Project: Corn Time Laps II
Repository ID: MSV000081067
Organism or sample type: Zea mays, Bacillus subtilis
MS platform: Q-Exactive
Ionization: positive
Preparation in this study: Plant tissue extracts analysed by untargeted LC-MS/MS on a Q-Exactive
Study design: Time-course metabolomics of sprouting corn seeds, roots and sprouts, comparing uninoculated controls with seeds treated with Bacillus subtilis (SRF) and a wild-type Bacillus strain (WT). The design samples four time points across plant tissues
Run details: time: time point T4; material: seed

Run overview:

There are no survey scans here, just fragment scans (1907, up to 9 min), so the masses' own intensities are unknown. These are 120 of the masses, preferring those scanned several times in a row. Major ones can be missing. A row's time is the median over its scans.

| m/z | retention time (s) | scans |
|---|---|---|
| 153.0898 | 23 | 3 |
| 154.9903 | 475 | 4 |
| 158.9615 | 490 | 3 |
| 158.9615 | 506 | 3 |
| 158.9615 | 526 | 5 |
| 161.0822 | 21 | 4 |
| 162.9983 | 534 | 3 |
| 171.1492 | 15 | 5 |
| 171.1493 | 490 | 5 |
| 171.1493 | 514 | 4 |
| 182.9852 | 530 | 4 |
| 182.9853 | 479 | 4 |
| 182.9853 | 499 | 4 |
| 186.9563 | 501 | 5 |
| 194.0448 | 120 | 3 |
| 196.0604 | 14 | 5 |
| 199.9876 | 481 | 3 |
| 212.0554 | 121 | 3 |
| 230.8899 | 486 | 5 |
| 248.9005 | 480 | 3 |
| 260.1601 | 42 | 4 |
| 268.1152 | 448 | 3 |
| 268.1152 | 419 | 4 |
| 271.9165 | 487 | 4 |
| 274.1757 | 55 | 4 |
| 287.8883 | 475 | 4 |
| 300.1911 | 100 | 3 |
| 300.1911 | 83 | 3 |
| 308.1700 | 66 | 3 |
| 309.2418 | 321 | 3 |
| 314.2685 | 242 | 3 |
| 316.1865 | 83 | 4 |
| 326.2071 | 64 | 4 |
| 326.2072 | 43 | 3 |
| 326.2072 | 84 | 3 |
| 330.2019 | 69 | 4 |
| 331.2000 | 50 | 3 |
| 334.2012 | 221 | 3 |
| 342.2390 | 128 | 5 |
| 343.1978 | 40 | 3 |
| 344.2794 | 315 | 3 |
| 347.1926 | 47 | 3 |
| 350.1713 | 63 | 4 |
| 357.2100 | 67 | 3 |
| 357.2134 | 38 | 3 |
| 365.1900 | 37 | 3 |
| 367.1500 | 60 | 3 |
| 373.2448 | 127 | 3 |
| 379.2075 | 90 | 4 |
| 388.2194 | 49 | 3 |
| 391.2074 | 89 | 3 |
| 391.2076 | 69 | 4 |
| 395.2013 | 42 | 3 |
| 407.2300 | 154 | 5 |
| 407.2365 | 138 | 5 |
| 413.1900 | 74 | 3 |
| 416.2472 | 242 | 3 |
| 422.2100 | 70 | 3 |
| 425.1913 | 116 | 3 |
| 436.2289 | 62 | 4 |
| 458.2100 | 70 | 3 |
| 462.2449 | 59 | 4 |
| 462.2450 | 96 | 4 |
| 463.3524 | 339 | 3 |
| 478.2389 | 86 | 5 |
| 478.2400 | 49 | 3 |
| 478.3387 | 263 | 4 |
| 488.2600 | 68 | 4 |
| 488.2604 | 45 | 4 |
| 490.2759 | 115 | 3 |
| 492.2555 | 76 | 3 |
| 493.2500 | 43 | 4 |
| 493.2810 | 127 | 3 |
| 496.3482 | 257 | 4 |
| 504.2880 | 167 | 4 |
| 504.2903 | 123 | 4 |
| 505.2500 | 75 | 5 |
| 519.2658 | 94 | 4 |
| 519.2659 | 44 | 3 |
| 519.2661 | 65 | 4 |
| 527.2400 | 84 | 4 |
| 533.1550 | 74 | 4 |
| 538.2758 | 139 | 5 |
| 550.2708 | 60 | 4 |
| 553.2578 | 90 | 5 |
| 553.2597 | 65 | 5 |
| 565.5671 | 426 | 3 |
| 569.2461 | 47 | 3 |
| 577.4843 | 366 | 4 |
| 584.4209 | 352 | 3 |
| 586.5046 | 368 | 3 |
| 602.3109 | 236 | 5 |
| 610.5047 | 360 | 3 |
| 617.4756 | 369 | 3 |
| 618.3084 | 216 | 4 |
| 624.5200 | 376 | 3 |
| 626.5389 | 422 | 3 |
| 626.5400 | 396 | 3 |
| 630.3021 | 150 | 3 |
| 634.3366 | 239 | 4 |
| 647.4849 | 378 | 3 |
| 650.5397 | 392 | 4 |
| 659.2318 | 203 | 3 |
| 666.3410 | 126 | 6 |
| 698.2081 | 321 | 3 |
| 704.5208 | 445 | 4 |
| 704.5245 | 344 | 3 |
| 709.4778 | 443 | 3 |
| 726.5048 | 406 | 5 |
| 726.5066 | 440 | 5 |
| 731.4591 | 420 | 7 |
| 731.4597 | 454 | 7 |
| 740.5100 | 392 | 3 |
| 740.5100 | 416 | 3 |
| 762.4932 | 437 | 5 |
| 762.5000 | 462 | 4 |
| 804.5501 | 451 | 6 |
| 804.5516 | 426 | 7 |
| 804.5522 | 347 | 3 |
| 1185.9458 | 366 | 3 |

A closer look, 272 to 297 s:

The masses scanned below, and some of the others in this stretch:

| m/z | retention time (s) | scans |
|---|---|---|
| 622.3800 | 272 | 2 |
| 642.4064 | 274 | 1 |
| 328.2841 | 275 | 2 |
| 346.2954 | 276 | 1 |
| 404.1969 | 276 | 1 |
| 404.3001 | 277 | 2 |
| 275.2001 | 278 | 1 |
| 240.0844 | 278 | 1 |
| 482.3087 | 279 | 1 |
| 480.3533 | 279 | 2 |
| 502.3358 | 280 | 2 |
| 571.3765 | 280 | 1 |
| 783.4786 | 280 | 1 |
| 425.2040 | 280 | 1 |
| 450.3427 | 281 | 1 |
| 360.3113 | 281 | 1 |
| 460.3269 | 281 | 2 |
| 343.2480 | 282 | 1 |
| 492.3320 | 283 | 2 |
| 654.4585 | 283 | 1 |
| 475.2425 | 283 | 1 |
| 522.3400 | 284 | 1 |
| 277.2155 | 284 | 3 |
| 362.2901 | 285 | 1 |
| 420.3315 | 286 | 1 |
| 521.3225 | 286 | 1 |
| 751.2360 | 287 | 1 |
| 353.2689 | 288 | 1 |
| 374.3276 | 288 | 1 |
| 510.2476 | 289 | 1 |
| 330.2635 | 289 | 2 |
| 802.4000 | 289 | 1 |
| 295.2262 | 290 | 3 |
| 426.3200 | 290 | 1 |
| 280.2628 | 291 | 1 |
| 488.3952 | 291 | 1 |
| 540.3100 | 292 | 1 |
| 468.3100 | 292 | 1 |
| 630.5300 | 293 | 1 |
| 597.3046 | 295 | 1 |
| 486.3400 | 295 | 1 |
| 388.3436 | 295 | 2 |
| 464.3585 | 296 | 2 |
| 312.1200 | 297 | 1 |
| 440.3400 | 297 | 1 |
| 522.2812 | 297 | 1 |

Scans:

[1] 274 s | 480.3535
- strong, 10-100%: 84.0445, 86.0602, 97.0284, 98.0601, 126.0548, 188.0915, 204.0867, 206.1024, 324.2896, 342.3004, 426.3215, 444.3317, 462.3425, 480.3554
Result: Likely formula C24H49NO8 ([M+H]+, ion C24H50NO8+).
Peaks:
- 84.0445 = C4H6NO+
- 86.0602 = C4H8NO+
- 97.0284 = C5H5O2+
- 98.0601 = C5H8NO+
- 126.0548 = C6H8NO2+
- 188.0915 = C8H14NO4+
- 204.0867 = C8H14NO5+
- 206.1024 = C8H16NO5+
- 342.3004 = C20H40NO3+ loss of C4H10O5
- 426.3215 = C24H44NO5+ loss of 3 H2O
- 444.3317 = C24H46NO6+ loss of 2 H2O
- 462.3425 = C24H48NO7+ loss of H2O
- 480.3554 = C24H50NO8+ (precursor)

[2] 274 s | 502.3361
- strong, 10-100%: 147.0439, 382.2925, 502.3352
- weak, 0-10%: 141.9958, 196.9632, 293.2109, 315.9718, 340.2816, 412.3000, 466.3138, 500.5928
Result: Elutes with scan 1, and the two masses fit one molecule, C24H49NO8, as [M+H]+ there and [M+Na]+ here. That would make the ion C24H49NNaO8+.
Peaks:
- 147.0439 = C9H7O2+
- 340.2816 = C18H39NNaO3+ loss of C6H10O5
- 382.2925 = C20H41NNaO4+ loss of C4H8O4
- 502.3352 = C24H49NNaO8+ (precursor)

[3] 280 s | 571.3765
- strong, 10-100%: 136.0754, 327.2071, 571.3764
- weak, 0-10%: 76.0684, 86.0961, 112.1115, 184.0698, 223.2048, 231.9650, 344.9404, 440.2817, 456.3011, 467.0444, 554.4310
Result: By mass alone: 112.1115 C7H14N+, 86.0961 C5H12N+. No formula scored well. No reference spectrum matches.

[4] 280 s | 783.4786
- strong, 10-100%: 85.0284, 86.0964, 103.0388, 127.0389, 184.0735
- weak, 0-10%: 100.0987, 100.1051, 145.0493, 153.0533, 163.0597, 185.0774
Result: By mass alone: 103.0388 C4H7O3+, 86.0964 C5H12N+, 85.0284 C4H5O2+. No formula scored well. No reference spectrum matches.

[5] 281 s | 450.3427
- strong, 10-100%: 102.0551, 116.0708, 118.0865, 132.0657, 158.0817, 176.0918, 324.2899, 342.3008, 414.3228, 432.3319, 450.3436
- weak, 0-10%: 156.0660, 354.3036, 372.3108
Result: Likely formula C23H47NO7 ([M+H]+, ion C23H48NO7+).
Peaks:
- 102.0551 = C4H8NO2+
- 116.0708 = C5H10NO2+
- 118.0865 = C5H12NO2+
- 132.0657 = C5H10NO3+
- 156.0660 = C7H10NO3+
- 158.0817 = C7H12NO3+
- 176.0918 = C7H14NO4+
- 324.2899 = C20H38NO2+
- 342.3008 = C20H40NO3+ loss of C3H8O4
- 372.3108 = C21H42NO4+ loss of C2H6O3
- 414.3228 = C23H44NO5+ loss of 2 H2O
- 432.3319 = C23H46NO6+ loss of H2O
- 450.3436 = C23H48NO7+ (precursor)

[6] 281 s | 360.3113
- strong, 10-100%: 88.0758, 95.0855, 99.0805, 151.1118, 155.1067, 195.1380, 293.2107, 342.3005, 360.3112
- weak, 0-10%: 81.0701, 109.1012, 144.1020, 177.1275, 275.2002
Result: Tentative composition C20H42NO4+.
Peaks:
- 81.0701 = C6H9+
- 88.0758 = C4H10NO+
- 95.0855 = C7H11+
- 99.0805 = C6H11O+
- 109.1012 = C8H13+
- 144.1020 = C7H14NO2+
- 151.1118 = C10H15O+
- 155.1067 = C9H15O2+
- 177.1275 = C12H17O+
- 195.1380 = C12H19O2+
- 342.3005 = C20H40NO3+ loss of H2O
- 360.3112 = C20H42NO4+ (precursor)

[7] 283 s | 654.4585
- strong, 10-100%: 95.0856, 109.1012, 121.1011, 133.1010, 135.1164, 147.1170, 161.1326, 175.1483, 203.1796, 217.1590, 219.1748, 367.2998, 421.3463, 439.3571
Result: Likely formula C36H60O9 ([M+NH4]+, ion C36H64NO9+).
Peaks:
- 95.0856 = C7H11+
- 109.1012 = C8H13+
- 121.1011 = C9H13+
- 133.1010 = C10H13+
- 135.1164 = C10H15+
- 147.1170 = C11H15+
- 161.1326 = C12H17+
- 175.1483 = C13H19+
- 203.1796 = C15H23+
- 217.1590 = C15H21O+
- 219.1748 = C15H23O+

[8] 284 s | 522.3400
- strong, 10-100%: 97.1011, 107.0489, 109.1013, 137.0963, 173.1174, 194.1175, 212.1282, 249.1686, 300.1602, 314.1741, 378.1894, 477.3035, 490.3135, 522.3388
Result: Losses from the precursor: CH4O to 490.3135. By mass alone: 173.1174 C9H17O3+, 137.0963 C9H13O+, 109.1013 C8H13+, 97.1011 C7H13+. No formula scored well. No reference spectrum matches.

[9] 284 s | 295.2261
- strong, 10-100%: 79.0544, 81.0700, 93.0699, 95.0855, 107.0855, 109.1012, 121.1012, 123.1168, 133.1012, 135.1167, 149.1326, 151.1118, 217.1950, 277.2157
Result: Tentative composition C18H31O3+.
Peaks:
- 79.0544 = C6H7+
- 81.0700 = C6H9+
- 93.0699 = C7H9+
- 95.0855 = C7H11+
- 107.0855 = C8H11+ loss of C10H20O3
- 109.1012 = C8H13+ loss of C10H18O3
- 121.1012 = C9H13+ loss of C9H18O3
- 123.1168 = C9H15+ loss of C9H16O3
- 133.1012 = C10H13+ loss of C8H18O3
- 135.1167 = C10H15+ loss of C8H16O3
- 149.1326 = C11H17+ loss of C7H14O3
- 151.1118 = C10H15O+ loss of C8H16O2
- 217.1950 = C16H25+ loss of C2H6O3
- 277.2157 = C18H29O2+ loss of H2O

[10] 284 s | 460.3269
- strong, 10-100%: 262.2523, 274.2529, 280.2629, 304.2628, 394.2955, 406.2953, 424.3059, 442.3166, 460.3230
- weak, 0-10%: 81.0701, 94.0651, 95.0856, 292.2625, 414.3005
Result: Likely formula C24H45NO7 ([M+H]+, ion C24H46NO7+).
Peaks:
- 81.0701 = C6H9+
- 94.0651 = C6H8N+
- 95.0856 = C7H11+
- 262.2523 = C18H32N+ loss of C6H14O7
- 280.2629 = C18H34NO+ loss of C6H12O6
- 292.2625 = C19H34NO+ loss of C5H12O6
- 394.2955 = C23H40NO4+
- 406.2953 = C24H40NO4+ loss of 3 H2O
- 424.3059 = C24H42NO5+ loss of 2 H2O
- 442.3166 = C24H44NO6+ loss of H2O
- 460.3230 = C24H46NO7+ (precursor)

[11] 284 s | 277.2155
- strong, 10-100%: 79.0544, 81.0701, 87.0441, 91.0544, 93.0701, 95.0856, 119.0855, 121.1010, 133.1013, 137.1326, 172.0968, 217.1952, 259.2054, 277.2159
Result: Ion formula C18H29O2+; adduct and structure open.
Peaks:
- 79.0544 = C6H7+ loss of C12H22O2
- 81.0701 = C6H9+ loss of C12H20O2
- 87.0441 = C4H7O2+ loss of C14H22
- 91.0544 = C7H7+ loss of C11H22O2
- 93.0701 = C7H9+ loss of C11H20O2
- 95.0856 = C7H11+ loss of C11H18O2
- 119.0855 = C9H11+ loss of C9H18O2
- 121.1010 = C9H13+ loss of C9H16O2
- 133.1013 = C10H13+ loss of C8H16O2
- 137.1326 = C10H17+ loss of C8H12O2
- 217.1952 = C16H25+ loss of C2H4O2
- 259.2054 = C18H27O+ loss of H2O
- 277.2159 = C18H29O2+ (precursor)

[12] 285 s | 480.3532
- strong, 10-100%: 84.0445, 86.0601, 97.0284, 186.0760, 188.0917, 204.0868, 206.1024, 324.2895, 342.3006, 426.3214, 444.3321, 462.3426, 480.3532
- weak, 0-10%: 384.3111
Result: Ion formula C24H50NO8+; adduct and structure open.
Peaks:
- 84.0445 = C4H6NO+
- 86.0601 = C4H8NO+
- 97.0284 = C5H5O2+
- 186.0760 = C8H12NO4+
- 188.0917 = C8H14NO4+
- 204.0868 = C8H14NO5+
- 206.1024 = C8H16NO5+
- 342.3006 = C20H40NO3+ loss of C4H10O5
- 384.3111 = C22H42NO4+
- 426.3214 = C24H44NO5+ loss of 3 H2O
- 444.3321 = C24H46NO6+ loss of 2 H2O
- 462.3426 = C24H48NO7+ loss of H2O
- 480.3532 = C24H50NO8+ (precursor)

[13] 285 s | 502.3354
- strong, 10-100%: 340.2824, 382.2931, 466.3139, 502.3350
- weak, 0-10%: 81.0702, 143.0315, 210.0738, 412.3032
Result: Elutes with scan 1, and together they fit one molecule, C24H49NO8, as [M+H]+ there and [M+Na]+ here. The ion is then C24H49NNaO8+.
Peaks:
- 143.0315 = C4H8NaO4+
- 340.2824 = C18H39NNaO3+ loss of C6H10O5
- 382.2931 = C20H41NNaO4+ loss of C4H8O4
- 412.3032 = C21H43NNaO5+ loss of C3H6O3
- 502.3350 = C24H49NNaO8+ (precursor)

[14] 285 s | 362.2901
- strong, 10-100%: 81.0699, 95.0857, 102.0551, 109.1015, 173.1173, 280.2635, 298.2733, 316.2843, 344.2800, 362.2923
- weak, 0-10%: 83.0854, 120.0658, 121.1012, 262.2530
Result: Likely formula C19H39NO5 ([M+H]+, ion C19H40NO5+).
Peaks:
- 81.0699 = C6H9+
- 83.0854 = C6H11+
- 95.0857 = C7H11+
- 102.0551 = C4H8NO2+
- 109.1015 = C8H13+
- 120.0658 = C4H10NO3+
- 121.1012 = C9H13+
- 173.1173 = C9H17O3+ loss of C10H23NO2
- 262.2530 = C18H32N+
- 280.2635 = C18H34NO+
- 298.2733 = C18H36NO2+ loss of CH2O2 + H2O
- 316.2843 = C18H38NO3+ loss of CH2O2
- 344.2800 = C19H38NO4+ loss of H2O
- 362.2923 = C19H40NO5+ (precursor)

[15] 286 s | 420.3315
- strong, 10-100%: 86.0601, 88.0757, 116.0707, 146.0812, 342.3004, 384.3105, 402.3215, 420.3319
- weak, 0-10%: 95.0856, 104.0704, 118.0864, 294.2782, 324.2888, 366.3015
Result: Likely formula C22H45NO6 ([M+H]+, ion C22H46NO6+).
Peaks:
- 86.0601 = C4H8NO+
- 88.0757 = C4H10NO+
- 95.0856 = C7H11+
- 104.0704 = C4H10NO2+
- 116.0707 = C5H10NO2+
- 118.0864 = C5H12NO2+
- 146.0812 = C6H12NO3+
- 294.2782 = C19H36NO+
- 324.2888 = C20H38NO2+
- 342.3004 = C20H40NO3+ loss of C2H6O3
- 366.3015 = C22H40NO3+ loss of 3 H2O
- 384.3105 = C22H42NO4+ loss of 2 H2O
- 402.3215 = C22H44NO5+ loss of H2O
- 420.3319 = C22H46NO6+ (precursor)

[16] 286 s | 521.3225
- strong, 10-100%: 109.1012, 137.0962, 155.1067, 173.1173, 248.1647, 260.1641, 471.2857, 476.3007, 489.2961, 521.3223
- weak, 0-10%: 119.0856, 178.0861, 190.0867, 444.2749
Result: Likely formula C28H44N2O7 ([M+H]+, ion C28H45N2O7+).
Peaks:
- 109.1012 = C8H13+
- 119.0856 = C9H11+
- 137.0962 = C9H13O+
- 155.1067 = C9H15O2+
- 173.1173 = C9H17O3+
- 178.0861 = C10H12NO2+
- 190.0867 = C11H12NO2+
- 248.1647 = C15H22NO2+
- 260.1641 = C16H22NO2+
- 444.2749 = C26H38NO5+ loss of C2H7NO2
- 471.2857 = C27H39N2O5+
- 476.3007 = C27H42NO6+ loss of CH3NO
- 489.2961 = C27H41N2O6+ loss of CH4O
- 521.3223 = C28H45N2O7+ (precursor)

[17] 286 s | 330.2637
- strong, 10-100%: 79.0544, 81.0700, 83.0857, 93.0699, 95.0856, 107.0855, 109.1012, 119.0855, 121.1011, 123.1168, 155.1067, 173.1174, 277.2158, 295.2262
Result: Likely formula C18H32O4 ([M+NH4]+, ion C18H36NO4+).
Peaks:
- 79.0544 = C6H7+
- 81.0700 = C6H9+
- 83.0857 = C6H11+
- 93.0699 = C7H9+
- 95.0856 = C7H11+
- 107.0855 = C8H11+
- 109.1012 = C8H13+
- 119.0855 = C9H11+
- 121.1011 = C9H13+
- 123.1168 = C9H15+
- 155.1067 = C9H15O2+ loss of C9H21NO2
- 173.1174 = C9H17O3+ loss of C9H19NO
- 277.2158 = C18H29O2+ loss of 2 H2O + NH3
- 295.2262 = C18H31O3+ loss of H2O + NH3

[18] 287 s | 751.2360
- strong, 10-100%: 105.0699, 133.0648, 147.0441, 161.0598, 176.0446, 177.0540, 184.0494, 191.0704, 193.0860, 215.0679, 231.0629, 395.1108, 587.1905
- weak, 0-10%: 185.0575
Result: Likely formula C40H40O13 ([M+Na]+, ion C40H40NaO13+).
Peaks:
- 105.0699 = C8H9+
- 133.0648 = C9H9O+
- 147.0441 = C9H7O2+
- 161.0598 = C10H9O2+
- 176.0446 = C8H9NaO3+•
- 177.0540 = C10H9O3+
- 184.0494 = C10H9NaO2+•
- 185.0575 = C10H10NaO2+
- 191.0704 = C11H11O3+
- 193.0860 = C11H13O3+
- 215.0679 = C11H12NaO3+
- 231.0629 = C11H12NaO4+

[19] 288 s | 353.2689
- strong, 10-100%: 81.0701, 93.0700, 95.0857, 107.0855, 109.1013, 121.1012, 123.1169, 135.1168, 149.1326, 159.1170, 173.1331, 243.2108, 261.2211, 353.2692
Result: Ion formula C21H37O4+; adduct and structure open. Likely class: Fatty Acyls.
Peaks:
- 81.0701 = C6H9+
- 93.0700 = C7H9+
- 95.0857 = C7H11+
- 107.0855 = C8H11+
- 109.1013 = C8H13+
- 121.1012 = C9H13+
- 123.1169 = C9H15+
- 135.1168 = C10H15+
- 149.1326 = C11H17+
- 159.1170 = C12H15+
- 173.1331 = C13H17+
- 243.2108 = C18H27+
- 261.2211 = C18H29O+ loss of C3H8O3
- 353.2692 = C21H37O4+ (precursor)

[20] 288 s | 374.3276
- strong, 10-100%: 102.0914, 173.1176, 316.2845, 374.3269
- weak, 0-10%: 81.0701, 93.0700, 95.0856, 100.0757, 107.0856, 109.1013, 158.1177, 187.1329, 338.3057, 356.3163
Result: Ion formula C21H44NO4+; adduct and structure open.
Peaks:
- 81.0701 = C6H9+
- 93.0700 = C7H9+
- 95.0856 = C7H11+
- 100.0757 = C5H10NO+
- 102.0914 = C5H12NO+
- 107.0856 = C8H11+
- 109.1013 = C8H13+
- 158.1177 = C8H16NO2+
- 173.1176 = C9H17O3+
- 187.1329 = C10H19O3+ loss of C11H25NO
- 316.2845 = C18H38NO3+ loss of C3H6O
- 338.3057 = C21H40NO2+ loss of 2 H2O
- 356.3163 = C21H42NO3+ loss of H2O
- 374.3269 = C21H44NO4+ (precursor)

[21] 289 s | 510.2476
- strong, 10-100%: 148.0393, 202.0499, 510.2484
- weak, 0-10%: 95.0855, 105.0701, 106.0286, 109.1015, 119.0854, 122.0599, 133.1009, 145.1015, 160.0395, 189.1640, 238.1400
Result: Ion formula C29H36NO7+; adduct and structure open.
Peaks:
- 95.0855 = C7H11+
- 106.0286 = C6H4NO+
- 148.0393 = C8H6NO2+
- 189.1640 = C14H21+
- 202.0499 = C11H8NO3+
- 510.2484 = C29H36NO7+ (precursor)

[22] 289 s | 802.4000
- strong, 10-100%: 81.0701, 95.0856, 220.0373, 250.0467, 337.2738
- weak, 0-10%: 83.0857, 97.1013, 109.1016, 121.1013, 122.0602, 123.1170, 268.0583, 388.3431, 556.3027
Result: By mass alone: 122.0602 C7H8NO+, 95.0856 C7H11+, 83.0857 C6H11+, 81.0701 C6H9+. No formula scored well. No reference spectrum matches.

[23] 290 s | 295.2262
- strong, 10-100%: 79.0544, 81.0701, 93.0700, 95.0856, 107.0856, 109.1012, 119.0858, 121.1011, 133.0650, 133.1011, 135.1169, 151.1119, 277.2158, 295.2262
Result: Ion formula C18H31O3+; adduct and structure open.
Peaks:
- 79.0544 = C6H7+
- 81.0701 = C6H9+
- 93.0700 = C7H9+
- 95.0856 = C7H11+
- 107.0856 = C8H11+ loss of C10H20O3
- 109.1012 = C8H13+ loss of C10H18O3
- 119.0858 = C9H11+ loss of C9H20O3
- 121.1011 = C9H13+ loss of C9H18O3
- 133.0650 = C9H9O+
- 133.1011 = C10H13+ loss of C8H18O3
- 135.1169 = C10H15+ loss of C8H16O3
- 151.1119 = C10H15O+ loss of C8H16O2
- 277.2158 = C18H29O2+ loss of H2O
- 295.2262 = C18H31O3+ (precursor)

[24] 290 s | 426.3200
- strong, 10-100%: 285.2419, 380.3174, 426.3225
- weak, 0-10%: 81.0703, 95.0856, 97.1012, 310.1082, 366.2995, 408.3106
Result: Ion formula C24H44NO5+; adduct and structure open.
Peaks:
- 81.0703 = C6H9+
- 95.0856 = C7H11+
- 97.1012 = C7H13+
- 285.2419 = C17H33O3+ loss of C7H11NO2
- 366.2995 = C22H40NO3+ loss of C2H4O2
- 380.3174 = C23H42NO3+ loss of CH2O2
- 408.3106 = C24H42NO4+ loss of H2O
- 426.3225 = C24H44NO5+ (precursor)

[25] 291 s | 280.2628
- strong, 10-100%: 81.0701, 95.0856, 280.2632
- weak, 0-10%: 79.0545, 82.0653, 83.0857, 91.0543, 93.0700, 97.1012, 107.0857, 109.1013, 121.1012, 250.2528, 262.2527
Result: Ion formula C18H34NO+; adduct and structure open.
Peaks:
- 79.0545 = C6H7+
- 81.0701 = C6H9+ loss of C12H25NO
- 82.0653 = C5H8N+ loss of C13H26O
- 83.0857 = C6H11+ loss of C12H23NO
- 91.0543 = C7H7+
- 93.0700 = C7H9+ loss of C11H25NO
- 95.0856 = C7H11+ loss of C11H23NO
- 97.1012 = C7H13+ loss of C11H21NO
- 107.0857 = C8H11+ loss of C10H23NO
- 109.1013 = C8H13+ loss of C10H21NO
- 121.1012 = C9H13+ loss of C9H21NO
- 250.2528 = C17H32N+ loss of CH2O
- 262.2527 = C18H32N+ loss of H2O
- 280.2632 = C18H34NO+ (precursor)

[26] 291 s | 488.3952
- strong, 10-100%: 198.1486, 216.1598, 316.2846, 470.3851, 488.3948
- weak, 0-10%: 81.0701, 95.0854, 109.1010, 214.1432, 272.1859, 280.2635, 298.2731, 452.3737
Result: Level 4: C27H53NO6 | [M+H]+.
Peaks:
- 198.1486 = C11H20NO2+
- 216.1598 = C11H22NO3+
- 272.1859 = C14H26NO4+
- 298.2731 = C18H36NO2+ loss of C9H18O4
- 316.2846 = C18H38NO3+ loss of C9H16O3
- 452.3737 = C27H50NO4+ loss of 2 H2O
- 470.3851 = C27H52NO5+ loss of H2O
- 488.3948 = C27H54NO6+ (precursor)

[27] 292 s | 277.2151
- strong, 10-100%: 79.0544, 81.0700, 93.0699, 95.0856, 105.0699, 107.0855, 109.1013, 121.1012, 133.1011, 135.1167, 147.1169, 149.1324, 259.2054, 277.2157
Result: Ion formula C18H29O2+; adduct and structure open.
Peaks:
- 79.0544 = C6H7+ loss of C12H22O2
- 81.0700 = C6H9+ loss of C12H20O2
- 93.0699 = C7H9+ loss of C11H20O2
- 95.0856 = C7H11+ loss of C11H18O2
- 105.0699 = C8H9+ loss of C10H20O2
- 107.0855 = C8H11+ loss of C10H18O2
- 109.1013 = C8H13+ loss of C10H16O2
- 121.1012 = C9H13+ loss of C9H16O2
- 133.1011 = C10H13+ loss of C8H16O2
- 135.1167 = C10H15+ loss of C8H14O2
- 147.1169 = C11H15+ loss of C7H14O2
- 149.1324 = C11H17+ loss of C7H12O2
- 259.2054 = C18H27O+ loss of H2O
- 277.2157 = C18H29O2+ (precursor)

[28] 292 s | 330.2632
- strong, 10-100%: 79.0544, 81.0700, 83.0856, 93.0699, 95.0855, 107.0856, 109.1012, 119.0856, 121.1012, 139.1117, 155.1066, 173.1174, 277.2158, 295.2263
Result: Likely formula C18H32O4 ([M+NH4]+, ion C18H36NO4+).
Peaks:
- 79.0544 = C6H7+
- 81.0700 = C6H9+
- 83.0856 = C6H11+
- 93.0699 = C7H9+
- 95.0855 = C7H11+
- 107.0856 = C8H11+
- 109.1012 = C8H13+
- 119.0856 = C9H11+
- 121.1012 = C9H13+
- 139.1117 = C9H15O+ loss of C9H21NO3
- 155.1066 = C9H15O2+ loss of C9H21NO2
- 173.1174 = C9H17O3+ loss of C9H19NO
- 277.2158 = C18H29O2+ loss of 2 H2O + NH3
- 295.2263 = C18H31O3+ loss of H2O + NH3

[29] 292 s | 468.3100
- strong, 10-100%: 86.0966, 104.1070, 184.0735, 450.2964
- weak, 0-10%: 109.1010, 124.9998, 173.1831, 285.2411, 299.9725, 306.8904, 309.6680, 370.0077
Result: [M+H]+ of LPC 14:0, C22H46NO7P (rule-based lipid annotation).
Peaks:
- 86.0966 = C5H12N+
- 104.1070 = C5H14NO+
- 124.9998 = C2H6O4P+
- 184.0735 = C5H15NO4P+
- 450.2964 = C22H45NO6P+ loss of H2O

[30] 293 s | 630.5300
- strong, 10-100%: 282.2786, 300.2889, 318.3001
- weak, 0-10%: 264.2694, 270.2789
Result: Tentative composition C36H72NO7+.
Peaks:
- 282.2786 = C18H36NO+
- 300.2889 = C18H38NO2+
- 318.3001 = C18H40NO3+

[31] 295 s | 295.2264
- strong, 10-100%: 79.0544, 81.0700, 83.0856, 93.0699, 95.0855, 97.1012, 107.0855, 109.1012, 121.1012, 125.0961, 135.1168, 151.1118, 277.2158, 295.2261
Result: Ion formula C18H31O3+; adduct and structure open.
Peaks:
- 79.0544 = C6H7+
- 81.0700 = C6H9+
- 83.0856 = C6H11+
- 93.0699 = C7H9+
- 95.0855 = C7H11+
- 97.1012 = C7H13+ loss of C11H18O3
- 107.0855 = C8H11+ loss of C10H20O3
- 109.1012 = C8H13+ loss of C10H18O3
- 121.1012 = C9H13+ loss of C9H18O3
- 125.0961 = C8H13O+ loss of C10H18O2
- 135.1168 = C10H15+ loss of C8H16O3
- 151.1118 = C10H15O+ loss of C8H16O2
- 277.2158 = C18H29O2+ loss of H2O
- 295.2261 = C18H31O3+ (precursor)

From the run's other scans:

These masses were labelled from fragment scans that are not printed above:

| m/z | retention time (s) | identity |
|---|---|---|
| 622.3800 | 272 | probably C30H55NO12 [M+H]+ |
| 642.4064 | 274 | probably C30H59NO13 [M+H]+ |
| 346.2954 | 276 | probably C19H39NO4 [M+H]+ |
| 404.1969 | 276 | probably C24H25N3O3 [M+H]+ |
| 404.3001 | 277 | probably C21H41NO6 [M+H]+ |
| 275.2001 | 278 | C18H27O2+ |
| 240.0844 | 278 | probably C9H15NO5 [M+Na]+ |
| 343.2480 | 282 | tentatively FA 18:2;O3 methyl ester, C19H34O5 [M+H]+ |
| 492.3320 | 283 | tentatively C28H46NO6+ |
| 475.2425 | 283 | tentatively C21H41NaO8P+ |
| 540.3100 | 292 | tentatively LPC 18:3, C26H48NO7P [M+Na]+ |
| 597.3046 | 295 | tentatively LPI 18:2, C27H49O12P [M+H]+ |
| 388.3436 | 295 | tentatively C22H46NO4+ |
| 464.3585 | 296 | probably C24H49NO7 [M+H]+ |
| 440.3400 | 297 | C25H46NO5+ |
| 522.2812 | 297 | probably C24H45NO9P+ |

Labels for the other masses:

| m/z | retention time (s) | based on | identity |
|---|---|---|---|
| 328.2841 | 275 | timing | probably [M+H-H2O]+ of the molecule that gives 346.2954 (C19H39NO4) |
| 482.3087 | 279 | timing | probably [M+Na]+ of the molecule that gives 460.3269 (C24H45NO7) |
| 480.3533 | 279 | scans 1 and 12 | probably C24H49NO8 [M+H]+ |
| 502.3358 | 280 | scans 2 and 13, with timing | probably [M+Na]+ of the molecule that gives 480.3533 (C24H49NO8) |
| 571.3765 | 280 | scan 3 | unassigned |
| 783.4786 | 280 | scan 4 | unassigned |
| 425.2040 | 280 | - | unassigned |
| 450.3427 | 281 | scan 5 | probably C23H47NO7 [M+H]+ |
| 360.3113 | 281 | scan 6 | tentatively C20H42NO4+ |
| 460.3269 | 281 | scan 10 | probably C24H45NO7 [M+H]+ |
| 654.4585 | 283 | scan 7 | probably C36H60O9 [M+NH4]+ |
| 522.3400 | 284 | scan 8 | unassigned |
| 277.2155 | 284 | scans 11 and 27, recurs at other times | C18H29O2+ (perhaps background, or a peak's tail) |
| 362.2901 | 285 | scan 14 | probably C19H39NO5 [M+H]+ |
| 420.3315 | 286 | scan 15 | probably C22H45NO6 [M+H]+ |
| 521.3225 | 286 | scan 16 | probably C28H44N2O7 [M+H]+ |
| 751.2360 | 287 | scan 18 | probably C40H40O13 [M+Na]+ |
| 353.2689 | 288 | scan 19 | C21H37O4+ |
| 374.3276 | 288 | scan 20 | C21H44NO4+ |
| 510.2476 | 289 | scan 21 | C29H36NO7+ |
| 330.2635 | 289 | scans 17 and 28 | probably C18H32O4 [M+NH4]+ |
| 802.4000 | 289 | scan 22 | unassigned |
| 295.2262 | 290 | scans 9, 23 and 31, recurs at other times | tentatively C18H31O3+ (perhaps background, or a peak's tail) |
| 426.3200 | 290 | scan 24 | C24H44NO5+ |
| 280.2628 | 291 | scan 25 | C18H34NO+ |
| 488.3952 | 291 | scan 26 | probably C27H53NO6 [M+H]+ |
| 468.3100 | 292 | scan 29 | LPC 14:0, C22H46NO7P [M+H]+ |
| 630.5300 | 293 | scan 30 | tentatively C36H72NO7+ |
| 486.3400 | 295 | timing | probably [M+Na]+ of the molecule that gives 464.3585 (C24H49NO7) |
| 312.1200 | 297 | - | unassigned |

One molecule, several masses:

- At 276 s, 2 masses probably come from one molecule, C19H39NO4: 346.2954 [M+H]+ and 328.2841 [M+H-H2O]+.
- At 279 s, 2 masses probably come from one molecule, C24H49NO8: 480.3533 [M+H]+ and 502.3358 [M+Na]+.
- At 281 s, 2 masses probably come from one molecule, C24H45NO7: 460.3269 [M+H]+ and 482.3087 [M+Na]+.
- At 296 s, 2 masses probably come from one molecule, C24H49NO7: 464.3585 [M+H]+ and 486.3400 [M+Na]+.